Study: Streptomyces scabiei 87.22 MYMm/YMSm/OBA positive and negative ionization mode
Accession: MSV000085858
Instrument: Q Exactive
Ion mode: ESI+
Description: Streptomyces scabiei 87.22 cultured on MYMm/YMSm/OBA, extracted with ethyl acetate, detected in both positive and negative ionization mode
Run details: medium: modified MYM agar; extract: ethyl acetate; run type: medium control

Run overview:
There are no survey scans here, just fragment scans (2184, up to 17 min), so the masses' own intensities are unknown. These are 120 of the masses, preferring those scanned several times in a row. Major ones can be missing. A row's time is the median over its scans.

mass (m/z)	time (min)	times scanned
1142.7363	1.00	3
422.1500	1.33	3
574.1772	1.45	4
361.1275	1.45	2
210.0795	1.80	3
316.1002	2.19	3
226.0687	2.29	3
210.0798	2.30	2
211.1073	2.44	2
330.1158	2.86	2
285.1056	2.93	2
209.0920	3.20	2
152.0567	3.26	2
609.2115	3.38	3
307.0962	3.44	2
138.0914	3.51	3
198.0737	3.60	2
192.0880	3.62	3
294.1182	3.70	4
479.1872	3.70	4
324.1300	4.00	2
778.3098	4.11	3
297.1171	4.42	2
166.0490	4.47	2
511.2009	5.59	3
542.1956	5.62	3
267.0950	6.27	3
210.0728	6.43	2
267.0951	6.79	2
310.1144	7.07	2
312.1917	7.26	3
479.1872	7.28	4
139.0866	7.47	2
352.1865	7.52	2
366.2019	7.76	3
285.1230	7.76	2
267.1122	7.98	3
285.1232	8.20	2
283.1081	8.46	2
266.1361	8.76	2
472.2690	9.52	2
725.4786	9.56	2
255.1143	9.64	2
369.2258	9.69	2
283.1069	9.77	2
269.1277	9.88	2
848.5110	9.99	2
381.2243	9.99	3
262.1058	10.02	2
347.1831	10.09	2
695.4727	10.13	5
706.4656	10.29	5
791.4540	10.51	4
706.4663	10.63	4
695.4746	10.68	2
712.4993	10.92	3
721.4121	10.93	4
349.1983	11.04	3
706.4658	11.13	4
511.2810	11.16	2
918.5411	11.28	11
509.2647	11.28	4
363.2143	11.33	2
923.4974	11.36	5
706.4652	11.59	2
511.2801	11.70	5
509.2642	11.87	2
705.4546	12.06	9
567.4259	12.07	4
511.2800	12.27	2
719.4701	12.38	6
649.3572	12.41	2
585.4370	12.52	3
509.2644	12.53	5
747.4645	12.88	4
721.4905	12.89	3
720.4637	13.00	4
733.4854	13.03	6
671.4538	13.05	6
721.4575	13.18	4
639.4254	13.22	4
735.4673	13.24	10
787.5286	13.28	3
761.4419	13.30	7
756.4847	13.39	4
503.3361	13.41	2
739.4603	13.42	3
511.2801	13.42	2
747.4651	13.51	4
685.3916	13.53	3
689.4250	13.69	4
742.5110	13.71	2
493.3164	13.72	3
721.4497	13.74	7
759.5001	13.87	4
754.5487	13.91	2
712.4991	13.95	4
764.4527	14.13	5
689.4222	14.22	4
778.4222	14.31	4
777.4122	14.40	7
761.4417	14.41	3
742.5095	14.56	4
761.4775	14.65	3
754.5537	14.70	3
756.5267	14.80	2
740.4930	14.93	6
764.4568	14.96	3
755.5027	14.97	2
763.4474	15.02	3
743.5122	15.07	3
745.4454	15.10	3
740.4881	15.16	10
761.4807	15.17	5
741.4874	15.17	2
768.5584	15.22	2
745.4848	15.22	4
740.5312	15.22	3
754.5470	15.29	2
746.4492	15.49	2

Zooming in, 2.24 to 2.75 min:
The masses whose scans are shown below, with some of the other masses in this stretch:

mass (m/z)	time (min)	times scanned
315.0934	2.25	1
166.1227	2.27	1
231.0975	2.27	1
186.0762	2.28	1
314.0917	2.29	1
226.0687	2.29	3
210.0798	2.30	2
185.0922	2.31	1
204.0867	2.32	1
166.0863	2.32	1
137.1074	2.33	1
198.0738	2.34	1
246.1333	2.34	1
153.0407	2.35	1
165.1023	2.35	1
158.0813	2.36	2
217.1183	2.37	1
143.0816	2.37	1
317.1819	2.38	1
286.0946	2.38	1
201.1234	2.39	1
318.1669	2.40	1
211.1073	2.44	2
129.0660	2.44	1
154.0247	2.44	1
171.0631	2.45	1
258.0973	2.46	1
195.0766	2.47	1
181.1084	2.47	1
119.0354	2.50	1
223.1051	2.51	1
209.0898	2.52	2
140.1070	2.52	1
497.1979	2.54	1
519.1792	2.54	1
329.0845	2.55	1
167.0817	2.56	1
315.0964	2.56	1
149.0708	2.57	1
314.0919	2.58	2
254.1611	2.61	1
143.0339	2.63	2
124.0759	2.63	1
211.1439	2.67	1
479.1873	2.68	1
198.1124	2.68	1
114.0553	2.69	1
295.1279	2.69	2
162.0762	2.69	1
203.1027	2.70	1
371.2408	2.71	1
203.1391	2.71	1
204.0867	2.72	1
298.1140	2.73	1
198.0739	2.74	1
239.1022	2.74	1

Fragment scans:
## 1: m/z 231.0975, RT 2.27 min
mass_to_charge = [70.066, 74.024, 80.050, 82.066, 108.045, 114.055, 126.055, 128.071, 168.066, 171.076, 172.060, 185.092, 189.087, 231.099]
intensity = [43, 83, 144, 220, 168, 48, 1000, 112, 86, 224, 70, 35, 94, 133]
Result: C9H15N2O5+; most likely C9H14N2O5 as [M+H]+. No structure assigned. (p = 0.86). Likely class: Carboxylic acids and derivatives.
Annotated peaks:
m/z 70.066 C4H8N+ (C5H7NO5 lost)
m/z 74.024 C2H4NO2+ (C7H11NO3 lost)
m/z 80.050 C5H6N+ (C4H9NO5 lost)
m/z 82.066 C5H8N+ (C4H7NO5 lost)
m/z 108.045 C6H6NO+ (C3H9NO4 lost)
m/z 114.055 C5H8NO2+ (C4H7NO3 lost)
m/z 126.055 C6H8NO2+ (C3H7NO3 lost)
m/z 128.071 C6H10NO2+ (C3H5NO3 lost)
m/z 168.066 C8H10NO3+ (CH5NO2 lost)
m/z 171.076 C7H11N2O3+ (C2H4O2 lost)
m/z 172.060 C7H10NO4+ (C2H5NO lost)
m/z 189.087 C7H13N2O4+ (C2H2O lost)
m/z 231.099 C9H15N2O5+ precursor

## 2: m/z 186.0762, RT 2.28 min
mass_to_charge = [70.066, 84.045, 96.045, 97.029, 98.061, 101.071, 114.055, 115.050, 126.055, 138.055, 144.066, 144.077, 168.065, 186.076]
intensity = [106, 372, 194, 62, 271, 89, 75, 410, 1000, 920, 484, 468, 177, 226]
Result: Composition C8H12NO4+; not identified further. (p = 1.00).
Annotated peaks:
m/z 70.066 C4H8N+ (C4H4O4 lost)
m/z 84.045 C4H6NO+ (C4H6O3 lost)
m/z 96.045 C5H6NO+ (C3H6O3 lost)
m/z 97.029 C5H5O2+ (C3H7NO2 lost)
m/z 98.061 C5H8NO+ (C3H4O3 lost)
m/z 114.055 C5H8NO2+ (C3H4O2 lost)
m/z 126.055 C6H8NO2+ (C2H4O2 lost)
m/z 138.055 C7H8NO2+ (CH4O2 lost)
m/z 144.066 C6H10NO3+ (C2H2O lost)
m/z 168.065 C8H10NO3+ (H2O lost)
m/z 186.076 C8H12NO4+ precursor

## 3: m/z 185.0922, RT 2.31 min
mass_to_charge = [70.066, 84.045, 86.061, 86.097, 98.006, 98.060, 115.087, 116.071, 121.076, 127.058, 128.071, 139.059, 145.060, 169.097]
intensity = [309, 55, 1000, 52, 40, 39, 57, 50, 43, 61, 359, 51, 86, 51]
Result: Composition C8H13N2O3+; not identified further. (p = 0.99).
Annotated peaks:
m/z 70.066 C4H8N+ (C4H5NO3 lost)
m/z 84.045 C4H6NO+ (C4H7NO2 lost)
m/z 86.061 C4H8NO+ (C4H5NO2 lost)
m/z 86.097 C5H12N+ (C3HNO3 lost)
m/z 115.087 C5H11N2O+ (C3H2O2 lost)
m/z 116.071 C5H10NO2+ (C3H3NO lost)
m/z 121.076 C7H9N2+ (CH2O2 + H2O lost)
m/z 128.071 C6H10NO2+ (C2H3NO lost)
m/z 145.060 C5H9N2O3+ (C3H4 lost)

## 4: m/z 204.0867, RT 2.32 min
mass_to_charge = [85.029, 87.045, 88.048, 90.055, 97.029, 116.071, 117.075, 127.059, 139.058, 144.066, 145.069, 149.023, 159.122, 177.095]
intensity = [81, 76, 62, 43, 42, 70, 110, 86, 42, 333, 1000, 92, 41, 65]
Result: C8H14NO5+; most likely C8H13NO5 as [M+H]+. No structure assigned. Some main peaks are unassigned, so the spectrum may be mixed.

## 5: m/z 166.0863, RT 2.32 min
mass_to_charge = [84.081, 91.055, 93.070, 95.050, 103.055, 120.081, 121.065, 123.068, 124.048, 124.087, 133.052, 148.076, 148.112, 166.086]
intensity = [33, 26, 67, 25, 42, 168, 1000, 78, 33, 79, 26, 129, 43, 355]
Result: C9H12NO2+; most likely C9H11NO2 as [M+H]+. No structure assigned. (p = 0.73).
Annotated peaks:
m/z 93.070 C7H9+ (C2H3NO2 lost)
m/z 103.055 C8H7+ (CH5NO2 lost)
m/z 120.081 C8H10N+ (CH2O2 lost)
m/z 121.065 C8H9O+ (CH3NO lost)
m/z 148.076 C9H10NO+ (H2O lost)
m/z 166.086 C9H12NO2+ precursor

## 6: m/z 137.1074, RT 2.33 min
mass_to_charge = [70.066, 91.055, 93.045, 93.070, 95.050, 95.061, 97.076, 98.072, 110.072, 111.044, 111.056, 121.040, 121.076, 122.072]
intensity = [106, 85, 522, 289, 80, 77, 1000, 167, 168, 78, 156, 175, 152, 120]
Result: Composition C8H13N2+; not identified further. (p = 0.93).
Annotated peaks:
m/z 70.066 C4H8N+ (C4H5N lost)
m/z 91.055 C7H7+ (CH6N2 lost)
m/z 93.045 C5H5N2+ (C3H8 lost)
m/z 93.070 C7H9+ (CH4N2 lost)
m/z 95.061 C5H7N2+ (C3H6 lost)
m/z 97.076 C5H9N2+ (C3H4 lost)
m/z 121.076 C7H9N2+ (CH4 lost)

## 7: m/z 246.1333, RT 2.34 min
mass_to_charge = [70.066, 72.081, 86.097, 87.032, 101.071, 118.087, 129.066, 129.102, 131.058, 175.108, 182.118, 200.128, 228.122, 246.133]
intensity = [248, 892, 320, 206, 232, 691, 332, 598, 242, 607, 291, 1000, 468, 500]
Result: Composition C11H20NO5+; not identified further. (p = 0.95). Likely class: Carboxylic acids and derivatives.
Annotated peaks:
m/z 70.066 C4H8N+ (C7H12O5 lost)
m/z 72.081 C4H10N+ (C7H10O5 lost)
m/z 86.097 C5H12N+ (C6H8O5 lost)
m/z 118.087 C5H12NO2+ (C6H8O3 lost)
m/z 182.118 C10H16NO2+ (CH2O2 + H2O lost)
m/z 200.128 C10H18NO3+ (CH2O2 lost)
m/z 246.133 C11H20NO5+ precursor

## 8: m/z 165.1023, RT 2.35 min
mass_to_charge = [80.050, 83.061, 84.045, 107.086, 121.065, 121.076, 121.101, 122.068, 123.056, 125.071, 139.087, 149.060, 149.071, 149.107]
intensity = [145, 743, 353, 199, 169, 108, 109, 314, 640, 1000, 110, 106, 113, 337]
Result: Composition C9H13N2O+; not identified further. (p = 0.98).
Annotated peaks:
m/z 80.050 C5H6N+ (C4H7NO lost)
m/z 83.061 C4H7N2+ (C5H6O lost)
m/z 84.045 C4H6NO+ (C5H7N lost)
m/z 107.086 C8H11+ (CH2N2O lost)
m/z 121.065 C8H9O+ (CH4N2 lost)
m/z 121.076 C7H9N2+ (C2H4O lost)
m/z 123.056 C6H7N2O+ (C3H6 lost)
m/z 125.071 C6H9N2O+ (C3H4 lost)
m/z 139.087 C7H11N2O+ (C2H2 lost)
m/z 149.071 C8H9N2O+ (CH4 lost)

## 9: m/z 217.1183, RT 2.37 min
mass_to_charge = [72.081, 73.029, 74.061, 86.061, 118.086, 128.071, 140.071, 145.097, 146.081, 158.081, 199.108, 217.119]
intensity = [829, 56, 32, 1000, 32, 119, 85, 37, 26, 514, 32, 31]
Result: C9H17N2O4+; most likely C9H16N2O4 as [M+H]+. No structure assigned. (p = 0.86). Likely class: Carboxylic acids and derivatives.
Annotated peaks:
m/z 72.081 C4H10N+ (C5H7NO4 lost)
m/z 73.029 C3H5O2+ (C6H12N2O2 lost)
m/z 86.061 C4H8NO+ (C5H9NO3 lost)
m/z 128.071 C6H10NO2+ (C3H7NO2 lost)
m/z 140.071 C7H10NO2+ (C2H7NO2 lost)
m/z 158.081 C7H12NO3+ (C2H5NO lost)
m/z 217.119 C9H17N2O4+ precursor

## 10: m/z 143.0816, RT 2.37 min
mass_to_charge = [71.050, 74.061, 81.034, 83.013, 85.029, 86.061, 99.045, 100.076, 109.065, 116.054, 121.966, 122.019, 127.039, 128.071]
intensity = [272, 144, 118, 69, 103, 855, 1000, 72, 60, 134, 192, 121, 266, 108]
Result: Composition C6H11N2O2+; not identified further. (p = 0.97).
Annotated peaks:
m/z 71.050 C4H7O+ (C2H4N2O lost)
m/z 74.061 C3H8NO+ (C3H3NO lost)
m/z 81.034 C5H5O+ (CH6N2O lost)
m/z 83.013 C4H3O2+ (C2H8N2 lost)
m/z 85.029 C4H5O2+ (C2H6N2 lost)
m/z 86.061 C4H8NO+ (C2H3NO lost)
m/z 99.045 C5H7O2+ (CH4N2 lost)
m/z 100.076 C5H10NO+ (HNCO lost)

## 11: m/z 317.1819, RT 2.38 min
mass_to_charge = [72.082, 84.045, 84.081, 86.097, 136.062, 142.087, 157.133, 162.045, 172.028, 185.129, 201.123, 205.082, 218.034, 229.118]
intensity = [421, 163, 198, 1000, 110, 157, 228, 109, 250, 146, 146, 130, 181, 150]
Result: Tentative composition C13H25N4O5+. This spectrum alone may not be enough to confirm it. (p = 0.66).
Annotated peaks:
m/z 72.082 C4H10N+
m/z 84.045 C4H6NO+
m/z 84.081 C5H10N+
m/z 86.097 C5H12N+
m/z 142.087 C7H12NO2+ (C6H13N3O3 lost)
m/z 157.133 C8H17N2O+ (C5H8N2O4 lost)
m/z 185.129 C9H17N2O2+ (C4H8N2O3 lost)
m/z 201.123 C9H17N2O3+ (C4H8N2O2 lost)
m/z 205.082 C7H13N2O5+ (C6H12N2 lost)
m/z 229.118 C10H17N2O4+ (C3H8N2O lost)

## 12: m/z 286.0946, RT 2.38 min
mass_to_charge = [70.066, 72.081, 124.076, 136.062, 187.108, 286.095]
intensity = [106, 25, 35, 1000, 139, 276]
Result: C10H13FN5O4+; most likely C10H12FN5O4 as [M+H]+. No structure assigned. (p = 0.95). Likely class: Purine nucleosides.
Chance of each structure for C10H12FN5O4 [M+H]+:
Nc1ncnc2c1ncn2C1OC(F)(CO)C(O)C1O, p=0.08
Nc1ncnc2c1ncn2C1OC(COF)C(O)C1O, p=0.06
Nc1ncnc2c1ncn2C1OC(CO)C(OF)C1O, p=0.05
Nc1ncnc2c1ncn2C1OC(C(O)F)C(O)C1O, p=0.05
other, p=0.76
Annotated peaks:
m/z 70.066 C4H8N+
m/z 136.062 C5H6N5+ (C5H7FO4 lost)
m/z 286.095 C10H13FN5O4+ precursor

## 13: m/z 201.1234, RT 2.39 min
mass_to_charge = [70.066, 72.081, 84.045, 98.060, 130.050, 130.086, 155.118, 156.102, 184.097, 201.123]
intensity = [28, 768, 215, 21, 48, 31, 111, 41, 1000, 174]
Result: Composition C9H17N2O3+; not identified further. (p = 1.00). Likely class: Carboxylic acids and derivatives. May be an in-source fragment.
Annotated peaks:
m/z 72.081 C4H10N+ (C5H7NO3 lost)
m/z 84.045 C4H6NO+ (C5H11NO2 lost)
m/z 130.050 C5H8NO3+ (C4H9N lost)
m/z 155.118 C8H15N2O+ (CH2O2 lost)
m/z 156.102 C8H14NO2+ (CH3NO lost)
m/z 184.097 C9H14NO3+ (NH3 lost)
m/z 201.123 C9H17N2O3+ precursor

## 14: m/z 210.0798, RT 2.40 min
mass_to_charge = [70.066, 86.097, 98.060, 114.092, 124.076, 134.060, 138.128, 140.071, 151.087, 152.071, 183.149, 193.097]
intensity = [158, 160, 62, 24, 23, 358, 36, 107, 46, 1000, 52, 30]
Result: Low-mass fragments fit 86.097 C5H12N+.

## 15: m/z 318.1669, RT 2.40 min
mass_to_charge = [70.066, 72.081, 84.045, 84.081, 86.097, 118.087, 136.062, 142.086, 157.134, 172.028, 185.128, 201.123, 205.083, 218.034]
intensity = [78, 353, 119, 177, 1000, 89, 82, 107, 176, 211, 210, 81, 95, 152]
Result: C13H24N3O6+; most likely C13H23N3O6 as [M+H]+. No structure assigned. (p = 0.92).
Annotated peaks:
m/z 70.066 C4H8N+
m/z 72.081 C4H10N+
m/z 84.045 C4H6NO+
m/z 84.081 C5H10N+
m/z 86.097 C5H12N+
m/z 118.087 C5H12NO2+
m/z 142.086 C7H12NO2+ (C6H12N2O4 lost)
m/z 157.134 C8H17N2O+ (C5H7NO5 lost)
m/z 185.128 C9H17N2O2+ (C4H7NO4 lost)
m/z 201.123 C9H17N2O3+ (C4H7NO3 lost)
m/z 205.083 C7H13N2O5+ (C6H11NO lost)

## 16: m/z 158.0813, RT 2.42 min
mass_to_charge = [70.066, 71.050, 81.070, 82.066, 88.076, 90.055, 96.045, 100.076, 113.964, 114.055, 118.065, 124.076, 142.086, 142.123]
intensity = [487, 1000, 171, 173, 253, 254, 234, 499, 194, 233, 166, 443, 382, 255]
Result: Composition C7H12NO3+; not identified further. May be an in-source fragment. (p = 1.00).
Annotated peaks:
m/z 70.066 C4H8N+ (C3H4O3 lost)
m/z 71.050 C4H7O+ (C3H5NO2 lost)
m/z 81.070 C6H9+ (CH3NO3 lost)
m/z 82.066 C5H8N+ (C2H4O3 lost)
m/z 88.076 C4H10NO+ (C3H2O2 lost)
m/z 90.055 C3H8NO2+ (C4H4O lost)
m/z 96.045 C5H6NO+ (C2H6O2 lost)
m/z 100.076 C5H10NO+ (C2H2O2 lost)
m/z 114.055 C5H8NO2+ (C2H4O lost)

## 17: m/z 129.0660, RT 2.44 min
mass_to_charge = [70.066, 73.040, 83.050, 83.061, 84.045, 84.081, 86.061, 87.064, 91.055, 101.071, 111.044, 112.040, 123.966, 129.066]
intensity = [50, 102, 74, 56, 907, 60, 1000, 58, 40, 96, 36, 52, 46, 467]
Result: Composition C5H9N2O2+; not identified further. (p = 1.00).
Chance of each structure:
5,6-dihydro thymine, CC1CNC(=O)NC1=O as [M+H]+, p=0.46
2-methyl-2,5-dihydropyrazine-3,6-diol, CC1NC(=O)CNC1=O as [M+H]+, p=0.04
beta-Ureidoisobutyric acid, CC(CNC(N)=O)C(=O)O as [M+H-H2O]+, p=0.03
other, p=0.47
Annotated peaks:
m/z 70.066 C4H8N+ (CHNO2 lost)
m/z 73.040 C2H5N2O+ (C3H4O lost)
m/z 83.061 C4H7N2+ (CH2O2 lost)
m/z 84.045 C4H6NO+ (CH3NO lost)
m/z 86.061 C4H8NO+ (HNCO lost)
m/z 101.071 C4H9N2O+ (CO lost)
m/z 112.040 C5H6NO2+ (NH3 lost)
m/z 129.066 C5H9N2O2+ precursor

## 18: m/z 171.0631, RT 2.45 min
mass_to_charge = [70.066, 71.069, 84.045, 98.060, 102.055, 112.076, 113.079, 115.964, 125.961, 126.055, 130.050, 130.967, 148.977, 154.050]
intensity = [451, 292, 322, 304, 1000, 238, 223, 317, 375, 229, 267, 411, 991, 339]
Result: Low-mass fragments fit 130.050 C5H8NO3+, 126.055 C6H8NO2+, 102.055 C4H8NO2+, 98.060 C5H8NO+.

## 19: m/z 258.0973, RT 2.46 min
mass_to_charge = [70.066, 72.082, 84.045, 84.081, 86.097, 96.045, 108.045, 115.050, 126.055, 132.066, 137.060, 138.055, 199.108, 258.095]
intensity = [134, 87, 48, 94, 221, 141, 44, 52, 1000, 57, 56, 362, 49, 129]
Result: C11H16NO6+; most likely C11H15NO6 as [M+H]+. No structure assigned. (p = 0.82).
Annotated peaks:
m/z 70.066 C4H8N+ (C7H8O6 lost)
m/z 72.082 C4H10N+ (C7H6O6 lost)
m/z 84.045 C4H6NO+ (C7H10O5 lost)
m/z 84.081 C5H10N+ (C6H6O6 lost)
m/z 86.097 C5H12N+ (C6H4O6 lost)
m/z 96.045 C5H6NO+ (C6H10O5 lost)
m/z 108.045 C6H6NO+ (C5H10O5 lost)
m/z 126.055 C6H8NO2+ (C5H8O4 lost)
m/z 132.066 C5H10NO3+ (C6H6O3 lost)
m/z 137.060 C8H9O2+ (C3H7NO4 lost)
m/z 138.055 C7H8NO2+ (C4H8O4 lost)
m/z 258.095 C11H16NO6+ precursor

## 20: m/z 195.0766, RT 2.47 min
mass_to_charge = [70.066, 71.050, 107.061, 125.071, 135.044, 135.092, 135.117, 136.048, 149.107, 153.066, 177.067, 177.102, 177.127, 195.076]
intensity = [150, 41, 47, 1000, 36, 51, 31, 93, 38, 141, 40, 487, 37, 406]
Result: Composition C9H11N2O3+; not identified further. (p = 0.98).
Chance of each structure for C9H12N2O4 [M+H-H2O]+:
O=C(O)CC1NC(=O)C2CCCN2C1=O, p=0.43
other, p=0.57
Annotated peaks:
m/z 70.066 C4H8N+ (C5H3NO3 lost)
m/z 71.050 C4H7O+ (C5H4N2O2 lost)
m/z 107.061 C6H7N2+ (C3H4O3 lost)
m/z 125.071 C6H9N2O+ (C3H2O2 lost)
m/z 153.066 C7H9N2O2+ (C2H2O lost)
m/z 195.076 C9H11N2O3+ precursor

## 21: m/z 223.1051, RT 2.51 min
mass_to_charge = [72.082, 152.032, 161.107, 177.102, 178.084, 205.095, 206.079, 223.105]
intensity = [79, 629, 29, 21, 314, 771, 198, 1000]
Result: C9H16N2NaO3+; most likely C9H16N2O3 as [M+Na]+. No structure assigned. (p = 0.98). Likely class: Carboxylic acids and derivatives.
Annotated peaks:
m/z 72.082 C4H10N+ (C5H6NNaO3 lost)
m/z 152.032 C5H7NNaO3+ (C4H9N lost)
m/z 178.084 C8H13NNaO2+ (CH3NO lost)
m/z 205.095 C9H14N2NaO2+ (H2O lost)
m/z 206.079 C9H13NNaO3+ (NH3 lost)
m/z 223.105 C9H16N2NaO3+ precursor

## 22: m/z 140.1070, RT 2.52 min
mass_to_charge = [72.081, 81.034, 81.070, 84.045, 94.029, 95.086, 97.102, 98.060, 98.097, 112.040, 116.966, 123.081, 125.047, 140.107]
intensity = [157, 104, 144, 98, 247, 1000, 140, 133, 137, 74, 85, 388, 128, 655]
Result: Composition C8H14NO+; not identified further. May be an in-source fragment. (p = 1.00).
Annotated peaks:
m/z 72.081 C4H10N+ (C4H4O lost)
m/z 81.034 C5H5O+ (C3H9N lost)
m/z 81.070 C6H9+ (C2H5NO lost)
m/z 84.045 C4H6NO+ (C4H8 lost)
m/z 95.086 C7H11+ (CH3NO lost)
m/z 97.102 C7H13+ (HNCO lost)
m/z 98.060 C5H8NO+ (C3H6 lost)
m/z 98.097 C6H12N+ (C2H2O lost)
m/z 123.081 C8H11O+ (NH3 lost)
m/z 140.107 C8H14NO+ precursor

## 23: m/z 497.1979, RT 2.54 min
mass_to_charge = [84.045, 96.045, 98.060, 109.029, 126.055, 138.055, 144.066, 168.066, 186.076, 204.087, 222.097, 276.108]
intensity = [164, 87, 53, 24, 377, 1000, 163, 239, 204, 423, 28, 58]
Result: Putatively (NAG)(NAM)-None (C19H32N2O13, [M+H]+): CC(=O)NC1C(OC2C(CO)OC(O)C(NC(C)=O)C2OC(C)C(=O)O)OC(CO)C(O)C1O.
Annotated peaks:
m/z 84.045 C4H6NO+
m/z 98.060 C5H8NO+
m/z 126.055 C6H8NO2+
m/z 138.055 C7H8NO2+
m/z 144.066 C6H10NO3+
m/z 168.066 C8H10NO3+
m/z 186.076 C8H12NO4+
m/z 204.087 C8H14NO5+ HexNAc oxonium
m/z 276.108 C11H18NO7+

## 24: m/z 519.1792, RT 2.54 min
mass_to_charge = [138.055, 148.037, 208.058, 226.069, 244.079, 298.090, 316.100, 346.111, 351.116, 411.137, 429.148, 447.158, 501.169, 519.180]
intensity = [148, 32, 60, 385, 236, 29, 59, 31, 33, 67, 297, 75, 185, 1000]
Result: Appears at about the same time as scan 23, and the two masses fit one molecule, C19H32N2O13, as [M+H]+ there and [M+Na]+ here. (NAG)(NAM)-None, CC(=O)NC1C(OC2C(CO)OC(O)C(NC(C)=O)C2OC(C)C(=O)O)OC(CO)C(O)C1O or a close isomer (C19H32N2O13, [M+Na]+). (p = 0.91). Likely class: Organooxygen compounds.
Chance of each structure for C19H32N2O13 [M+Na]+:
(NAG)(NAM)-None, CC(=O)NC1C(OC2C(CO)OC(O)C(NC(C)=O)C2OC(C)C(=O)O)OC(CO)C(O)C1O, p=0.37
CC(=O)NC(C=O)C(OC(C)C(=O)O)C(OC1OC(CO)C(O)C(O)C1NC(C)=O)C(O)CO, p=0.10
beta-MurNAc-(1->4)-GlcpNAc, CC(=O)NC1C(O)OC(CO)C(OC2OC(CO)C(O)C(OC(C)C(=O)O)C2NC(C)=O)C1O, p=0.03
other, p=0.50
Annotated peaks:
m/z 138.055 C7H8NO2+
m/z 148.037 C6H7NNaO2+
m/z 208.058 C8H11NNaO4+
m/z 226.069 C8H13NNaO5+
m/z 244.079 C8H15NNaO6+
m/z 298.090 C11H17NNaO7+
m/z 316.100 C11H19NNaO8+
m/z 346.111 C12H21NNaO9+ (C7H11NO4 lost)
m/z 351.116 C14H20N2NaO7+ (C5H12O6 lost)
m/z 411.137 C16H24N2NaO9+ (C3H8O4 lost)
m/z 429.148 C16H26N2NaO10+ (C3H6O3 lost)
m/z 447.158 C16H28N2NaO11+ (C3H4O2 lost)
m/z 501.169 C19H30N2NaO12+ (H2O lost)
m/z 519.180 C19H32N2NaO13+ precursor

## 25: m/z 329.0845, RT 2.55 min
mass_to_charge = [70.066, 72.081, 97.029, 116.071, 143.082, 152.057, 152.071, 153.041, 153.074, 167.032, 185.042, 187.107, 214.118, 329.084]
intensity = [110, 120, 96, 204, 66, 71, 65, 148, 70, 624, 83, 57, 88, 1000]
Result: Precursor loses C6H10O5 to 167.032. Low-mass fragments fit 152.071 C8H10NO2+, 143.082 C6H11N2O2+, 116.071 C5H10NO2+, 97.029 C5H5O2+.

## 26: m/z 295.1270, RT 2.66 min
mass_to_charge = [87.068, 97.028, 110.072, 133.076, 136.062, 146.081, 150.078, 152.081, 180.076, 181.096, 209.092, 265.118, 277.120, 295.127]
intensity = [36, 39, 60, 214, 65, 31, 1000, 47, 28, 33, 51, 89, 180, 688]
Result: Low-mass fragments fit 150.078 C6H8N5+, 136.062 C5H6N5+, 133.076 C8H9N2+, 110.072 C5H8N3+.

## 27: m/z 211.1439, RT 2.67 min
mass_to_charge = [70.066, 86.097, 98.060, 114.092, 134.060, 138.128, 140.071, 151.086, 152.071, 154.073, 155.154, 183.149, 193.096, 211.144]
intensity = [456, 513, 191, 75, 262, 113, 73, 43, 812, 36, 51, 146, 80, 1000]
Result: Tentatively Cyclo(proline-leucine), CC(C)CC1NC(=O)C2CCCN2C1=O or a related isomer (C11H18N2O2, [M+H]+). (p = 0.56). Likely class: Carboxylic acids and derivatives.
Chance of each structure for C11H18N2O2 [M+H]+:
Cyclo(proline-leucine), CC(C)CC1NC(=O)C2CCCN2C1=O, p=0.36
other, p=0.64
Annotated peaks:
m/z 70.066 C4H8N+ (C7H11NO2 lost)
m/z 86.097 C5H12N+ (C6H7NO2 lost)
m/z 98.060 C5H8NO+ (C6H11NO lost)
m/z 114.092 C6H12NO+ (C5H7NO lost)
m/z 134.060 C8H8NO+
m/z 138.128 C9H16N+ (C2H3NO2 lost)
m/z 140.071 C7H10NO2+ (C4H9N lost)
m/z 151.086 C8H11N2O+ (C3H8O lost)
m/z 152.071 C8H10NO2+ (C3H9N lost)
m/z 155.154 C9H19N2+ (C2O2 lost)
m/z 183.149 C10H19N2O+ (CO lost)
m/z 211.144 C11H19N2O2+ precursor

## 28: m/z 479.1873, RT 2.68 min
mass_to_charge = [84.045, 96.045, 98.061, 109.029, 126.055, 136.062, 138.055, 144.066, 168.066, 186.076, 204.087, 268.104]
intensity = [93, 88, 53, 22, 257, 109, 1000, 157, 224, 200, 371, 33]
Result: Likely (NAG)(NAM)-None, CC(=O)NC1C(OC2C(CO)OC(O)C(NC(C)=O)C2OC(C)C(=O)O)OC(CO)C(O)C1O or a close isomer (C19H32N2O13, [M+H-H2O]+). (p = 0.82). Likely class: Organooxygen compounds.
Chance of each structure:
(NAG)(NAM)-None, CC(=O)NC1C(OC2C(CO)OC(O)C(NC(C)=O)C2OC(C)C(=O)O)OC(CO)C(O)C1O as [M+H-H2O]+, p=0.24
(NAG)(anNAM)-None, CC(=O)NC1C(OC2C3COC(O3)C(NC(C)=O)C2OC(C)C(=O)O)OC(CO)C(O)C1O as [M+H]+, p=0.07
beta-MurNAc-(1->4)-GlcpNAc, CC(=O)NC1C(O)OC(CO)C(OC2OC(CO)C(O)C(OC(C)C(=O)O)C2NC(C)=O)C1O as [M+H-H2O]+, p=0.07
CC(=O)NC1C(OC(=O)C(C)OC2C(O)C(CO)OC(O)C2NC(C)=O)OC(CO)C(O)C1O as [M+H-H2O]+, p=0.03
other, p=0.59
Annotated peaks:
m/z 84.045 C4H6NO+
m/z 96.045 C5H6NO+
m/z 98.061 C5H8NO+
m/z 126.055 C6H8NO2+
m/z 138.055 C7H8NO2+
m/z 144.066 C6H10NO3+
m/z 168.066 C8H10NO3+
m/z 186.076 C8H12NO4+
m/z 204.087 C8H14NO5+

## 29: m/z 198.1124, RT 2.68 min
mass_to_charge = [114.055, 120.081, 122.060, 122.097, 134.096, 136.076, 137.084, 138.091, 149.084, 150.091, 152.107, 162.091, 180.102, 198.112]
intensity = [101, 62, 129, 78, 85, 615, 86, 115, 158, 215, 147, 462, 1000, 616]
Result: C10H16NO3+; most likely C10H15NO3 as [M+H]+. No structure assigned. (p = 0.85).
Annotated peaks:
m/z 114.055 C5H8NO2+ (C5H8O lost)
m/z 120.081 C8H10N+ (C2H6O3 lost)
m/z 122.060 C7H8NO+ (C3H8O2 lost)
m/z 122.097 C8H12N+ (C2H4O3 lost)
m/z 134.096 C9H12N+ (CH2O2 + H2O lost)
m/z 136.076 C8H10NO+ (C2H6O2 lost)
m/z 138.091 C8H12NO+ (C2H4O2 lost)
m/z 149.084 C9H11NO+•
m/z 150.091 C9H12NO+ (CH4O2 lost)
m/z 152.107 C9H14NO+ (CH2O2 lost)
m/z 162.091 C10H12NO+ (2 H2O lost)
m/z 180.102 C10H14NO2+ (H2O lost)
m/z 198.112 C10H16NO3+ precursor

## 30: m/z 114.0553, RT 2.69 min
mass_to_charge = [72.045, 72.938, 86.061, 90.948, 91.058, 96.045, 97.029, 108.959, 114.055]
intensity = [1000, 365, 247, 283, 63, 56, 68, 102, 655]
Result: Composition C5H8NO2+; not identified further. May be an in-source fragment. (p = 0.96).
Annotated peaks:
m/z 72.045 C3H6NO+ (C2H2O lost)
m/z 86.061 C4H8NO+ (CO lost)
m/z 96.045 C5H6NO+ (H2O lost)
m/z 97.029 C5H5O2+ (NH3 lost)
m/z 114.055 C5H8NO2+ precursor

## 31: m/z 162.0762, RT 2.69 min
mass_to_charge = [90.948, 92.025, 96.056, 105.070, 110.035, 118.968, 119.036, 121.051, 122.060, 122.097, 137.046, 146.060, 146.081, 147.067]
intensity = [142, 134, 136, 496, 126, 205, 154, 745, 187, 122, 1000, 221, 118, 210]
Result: Composition C6H12NO4+; not identified further. This scan alone may not settle the call. Some main peaks are unassigned, so the spectrum may be mixed.

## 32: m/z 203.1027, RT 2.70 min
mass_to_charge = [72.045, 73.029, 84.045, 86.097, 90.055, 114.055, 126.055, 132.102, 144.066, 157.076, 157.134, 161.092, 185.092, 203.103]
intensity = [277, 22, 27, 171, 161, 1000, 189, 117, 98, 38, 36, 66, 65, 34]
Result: C8H15N2O4+; most likely C8H14N2O4 as [M+H]+. No structure assigned. (p = 0.97).
Chance of each structure for C8H14N2O4 [M+H]+:
3-(3-acetamidopropanoylamino)propanoic acid, CC(=O)NCCC(=O)NCCC(=O)O, p=0.08
2-[[(2S)-2-acetamidopropanoyl]amino]propanoic acid, CC(=O)NC(C)C(=O)NC(C)C(=O)O, p=0.05
2-(3-acetamidopropanoylamino)propanoic acid, CC(=O)NCCC(=O)NC(C)C(=O)O (in silico), p=0.04
other, p=0.83
Annotated peaks:
m/z 72.045 C3H6NO+ (C5H9NO3 lost)
m/z 86.097 C5H12N+ (C3H3NO4 lost)
m/z 90.055 C3H8NO2+ (C5H7NO2 lost)
m/z 114.055 C5H8NO2+ (C3H7NO2 lost)
m/z 126.055 C6H8NO2+ (C2H7NO2 lost)
m/z 132.102 C6H14NO2+ (C2HNO2 lost)
m/z 144.066 C6H10NO3+ (C2H5NO lost)
m/z 161.092 C6H13N2O3+ (C2H2O lost)
m/z 185.092 C8H13N2O3+ (H2O lost)
m/z 203.103 C8H15N2O4+ precursor

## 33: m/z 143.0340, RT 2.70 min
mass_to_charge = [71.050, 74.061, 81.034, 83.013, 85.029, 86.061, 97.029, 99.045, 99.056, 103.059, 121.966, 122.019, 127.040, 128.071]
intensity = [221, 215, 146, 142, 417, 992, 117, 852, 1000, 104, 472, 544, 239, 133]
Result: Composition C6H7O4+; not identified further. Some main peaks are unassigned, so the spectrum may be mixed.

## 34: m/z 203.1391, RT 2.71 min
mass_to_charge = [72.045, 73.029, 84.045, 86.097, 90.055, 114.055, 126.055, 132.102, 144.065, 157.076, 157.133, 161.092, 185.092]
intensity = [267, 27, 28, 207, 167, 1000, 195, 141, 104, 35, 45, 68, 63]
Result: C9H19N2O3+; most likely C9H18N2O3 as [M+H]+. No structure assigned. (p = 0.87).
Annotated peaks:
m/z 72.045 C3H6NO+ (C6H13NO2 lost)
m/z 86.097 C5H12N+ (C4H7NO3 lost)
m/z 90.055 C3H8NO2+ (C6H11NO lost)
m/z 114.055 C5H8NO2+ (C4H11NO lost)
m/z 126.055 C6H8NO2+
m/z 132.102 C6H14NO2+ (C3H5NO lost)
m/z 144.065 C6H10NO3+ (C3H9N lost)
m/z 157.133 C8H17N2O+ (CH2O2 lost)
m/z 161.092 C6H13N2O3+ (C3H6 lost)

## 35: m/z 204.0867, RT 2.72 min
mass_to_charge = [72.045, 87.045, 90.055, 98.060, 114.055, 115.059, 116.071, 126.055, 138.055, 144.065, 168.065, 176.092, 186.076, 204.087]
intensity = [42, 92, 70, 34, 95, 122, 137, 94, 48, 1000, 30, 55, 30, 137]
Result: Composition C8H14NO5+; not identified further. (p = 1.00).
Annotated peaks:
m/z 72.045 C3H6NO+ (C5H8O4 lost)
m/z 87.045 C4H7O2+ (C4H7NO3 lost)
m/z 90.055 C3H8NO2+ (C5H6O3 lost)
m/z 114.055 C5H8NO2+ (C3H6O3 lost)
m/z 116.071 C5H10NO2+ (C3H4O3 lost)
m/z 126.055 C6H8NO2+ (C2H6O3 lost)
m/z 138.055 C7H8NO2+
m/z 144.065 C6H10NO3+ (C2H4O2 lost)
m/z 176.092 C7H14NO4+ (CO lost)
m/z 204.087 C8H14NO5+ precursor

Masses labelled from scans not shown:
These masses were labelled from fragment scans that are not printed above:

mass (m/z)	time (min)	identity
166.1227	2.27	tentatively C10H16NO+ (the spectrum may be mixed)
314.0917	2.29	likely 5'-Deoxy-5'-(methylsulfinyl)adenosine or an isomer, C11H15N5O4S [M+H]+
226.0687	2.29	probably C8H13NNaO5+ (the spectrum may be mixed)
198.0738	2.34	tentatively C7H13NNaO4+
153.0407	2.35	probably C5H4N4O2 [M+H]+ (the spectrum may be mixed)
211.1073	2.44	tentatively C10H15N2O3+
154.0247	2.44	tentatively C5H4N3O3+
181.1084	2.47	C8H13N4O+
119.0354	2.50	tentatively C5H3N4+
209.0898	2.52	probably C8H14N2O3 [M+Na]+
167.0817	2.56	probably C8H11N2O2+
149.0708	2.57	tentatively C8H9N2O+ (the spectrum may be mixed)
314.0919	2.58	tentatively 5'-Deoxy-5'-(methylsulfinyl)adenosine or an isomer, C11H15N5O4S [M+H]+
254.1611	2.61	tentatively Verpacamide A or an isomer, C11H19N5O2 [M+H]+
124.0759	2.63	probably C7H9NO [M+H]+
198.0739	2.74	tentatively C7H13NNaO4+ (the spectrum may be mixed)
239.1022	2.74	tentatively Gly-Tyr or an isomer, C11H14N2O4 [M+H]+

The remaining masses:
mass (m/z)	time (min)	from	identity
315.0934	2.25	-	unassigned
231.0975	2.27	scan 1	probably C9H14N2O5 [M+H]+
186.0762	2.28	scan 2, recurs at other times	C8H12NO4+ (perhaps background, or a peak's tail)
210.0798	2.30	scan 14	unassigned
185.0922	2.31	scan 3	C8H13N2O3+
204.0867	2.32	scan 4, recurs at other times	probably C8H13NO5 [M+H]+ (the spectrum may be mixed) (perhaps background, or a peak's tail)
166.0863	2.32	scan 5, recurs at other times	probably C9H11NO2 [M+H]+ (perhaps background, or a peak's tail)
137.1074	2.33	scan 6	C8H13N2+
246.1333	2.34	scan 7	C11H20NO5+
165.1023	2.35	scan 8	C9H13N2O+
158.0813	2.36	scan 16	C7H12NO3+
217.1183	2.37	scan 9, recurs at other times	probably C9H16N2O4 [M+H]+ (perhaps background, or a peak's tail)
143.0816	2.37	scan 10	C6H11N2O2+
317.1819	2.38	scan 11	tentatively C13H25N4O5+
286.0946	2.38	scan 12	probably C10H12FN5O4 [M+H]+
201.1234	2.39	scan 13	C9H17N2O3+
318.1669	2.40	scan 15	probably C13H23N3O6 [M+H]+
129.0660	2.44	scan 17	C5H9N2O2+
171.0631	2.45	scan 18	unassigned
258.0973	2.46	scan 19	probably C11H15NO6 [M+H]+
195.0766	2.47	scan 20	C9H11N2O3+
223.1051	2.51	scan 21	probably C9H16N2O3 [M+Na]+
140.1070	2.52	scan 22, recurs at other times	C8H14NO+ (perhaps background, or a peak's tail)
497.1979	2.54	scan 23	putatively (NAG)(NAM)-None, C19H32N2O13 [M+H]+
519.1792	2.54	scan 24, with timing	probably [M+Na]+ of the molecule that gives 497.1979 (putatively (NAG)(NAM)-None)
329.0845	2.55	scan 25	unassigned
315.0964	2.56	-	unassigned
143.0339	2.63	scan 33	probably C6H7O4+ (the spectrum may be mixed)
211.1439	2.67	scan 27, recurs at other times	tentatively Cyclo(proline-leucine) or an isomer, C11H18N2O2 [M+H]+ (perhaps background, or a peak's tail)
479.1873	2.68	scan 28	likely (NAG)(NAM)-None or an isomer, C19H32N2O13 [M+H-H2O]+
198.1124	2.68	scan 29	probably C10H15NO3 [M+H]+
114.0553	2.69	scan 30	probably C5H8NO2+
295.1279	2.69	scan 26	unassigned
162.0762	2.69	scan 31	probably C6H12NO4+ (the spectrum may be mixed)
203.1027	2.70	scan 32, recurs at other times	probably C8H14N2O4 [M+H]+ (perhaps background, or a peak's tail)
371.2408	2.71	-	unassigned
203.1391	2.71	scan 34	probably C9H18N2O3 [M+H]+
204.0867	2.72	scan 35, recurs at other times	C8H14NO5+ (perhaps background, or a peak's tail)
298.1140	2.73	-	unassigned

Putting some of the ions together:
- At 2.54 min, 2 masses probably come from one molecule, putatively (NAG)(NAM)-None (C19H32N2O13): 497.1979 [M+H]+ and 519.1792 [M+Na]+.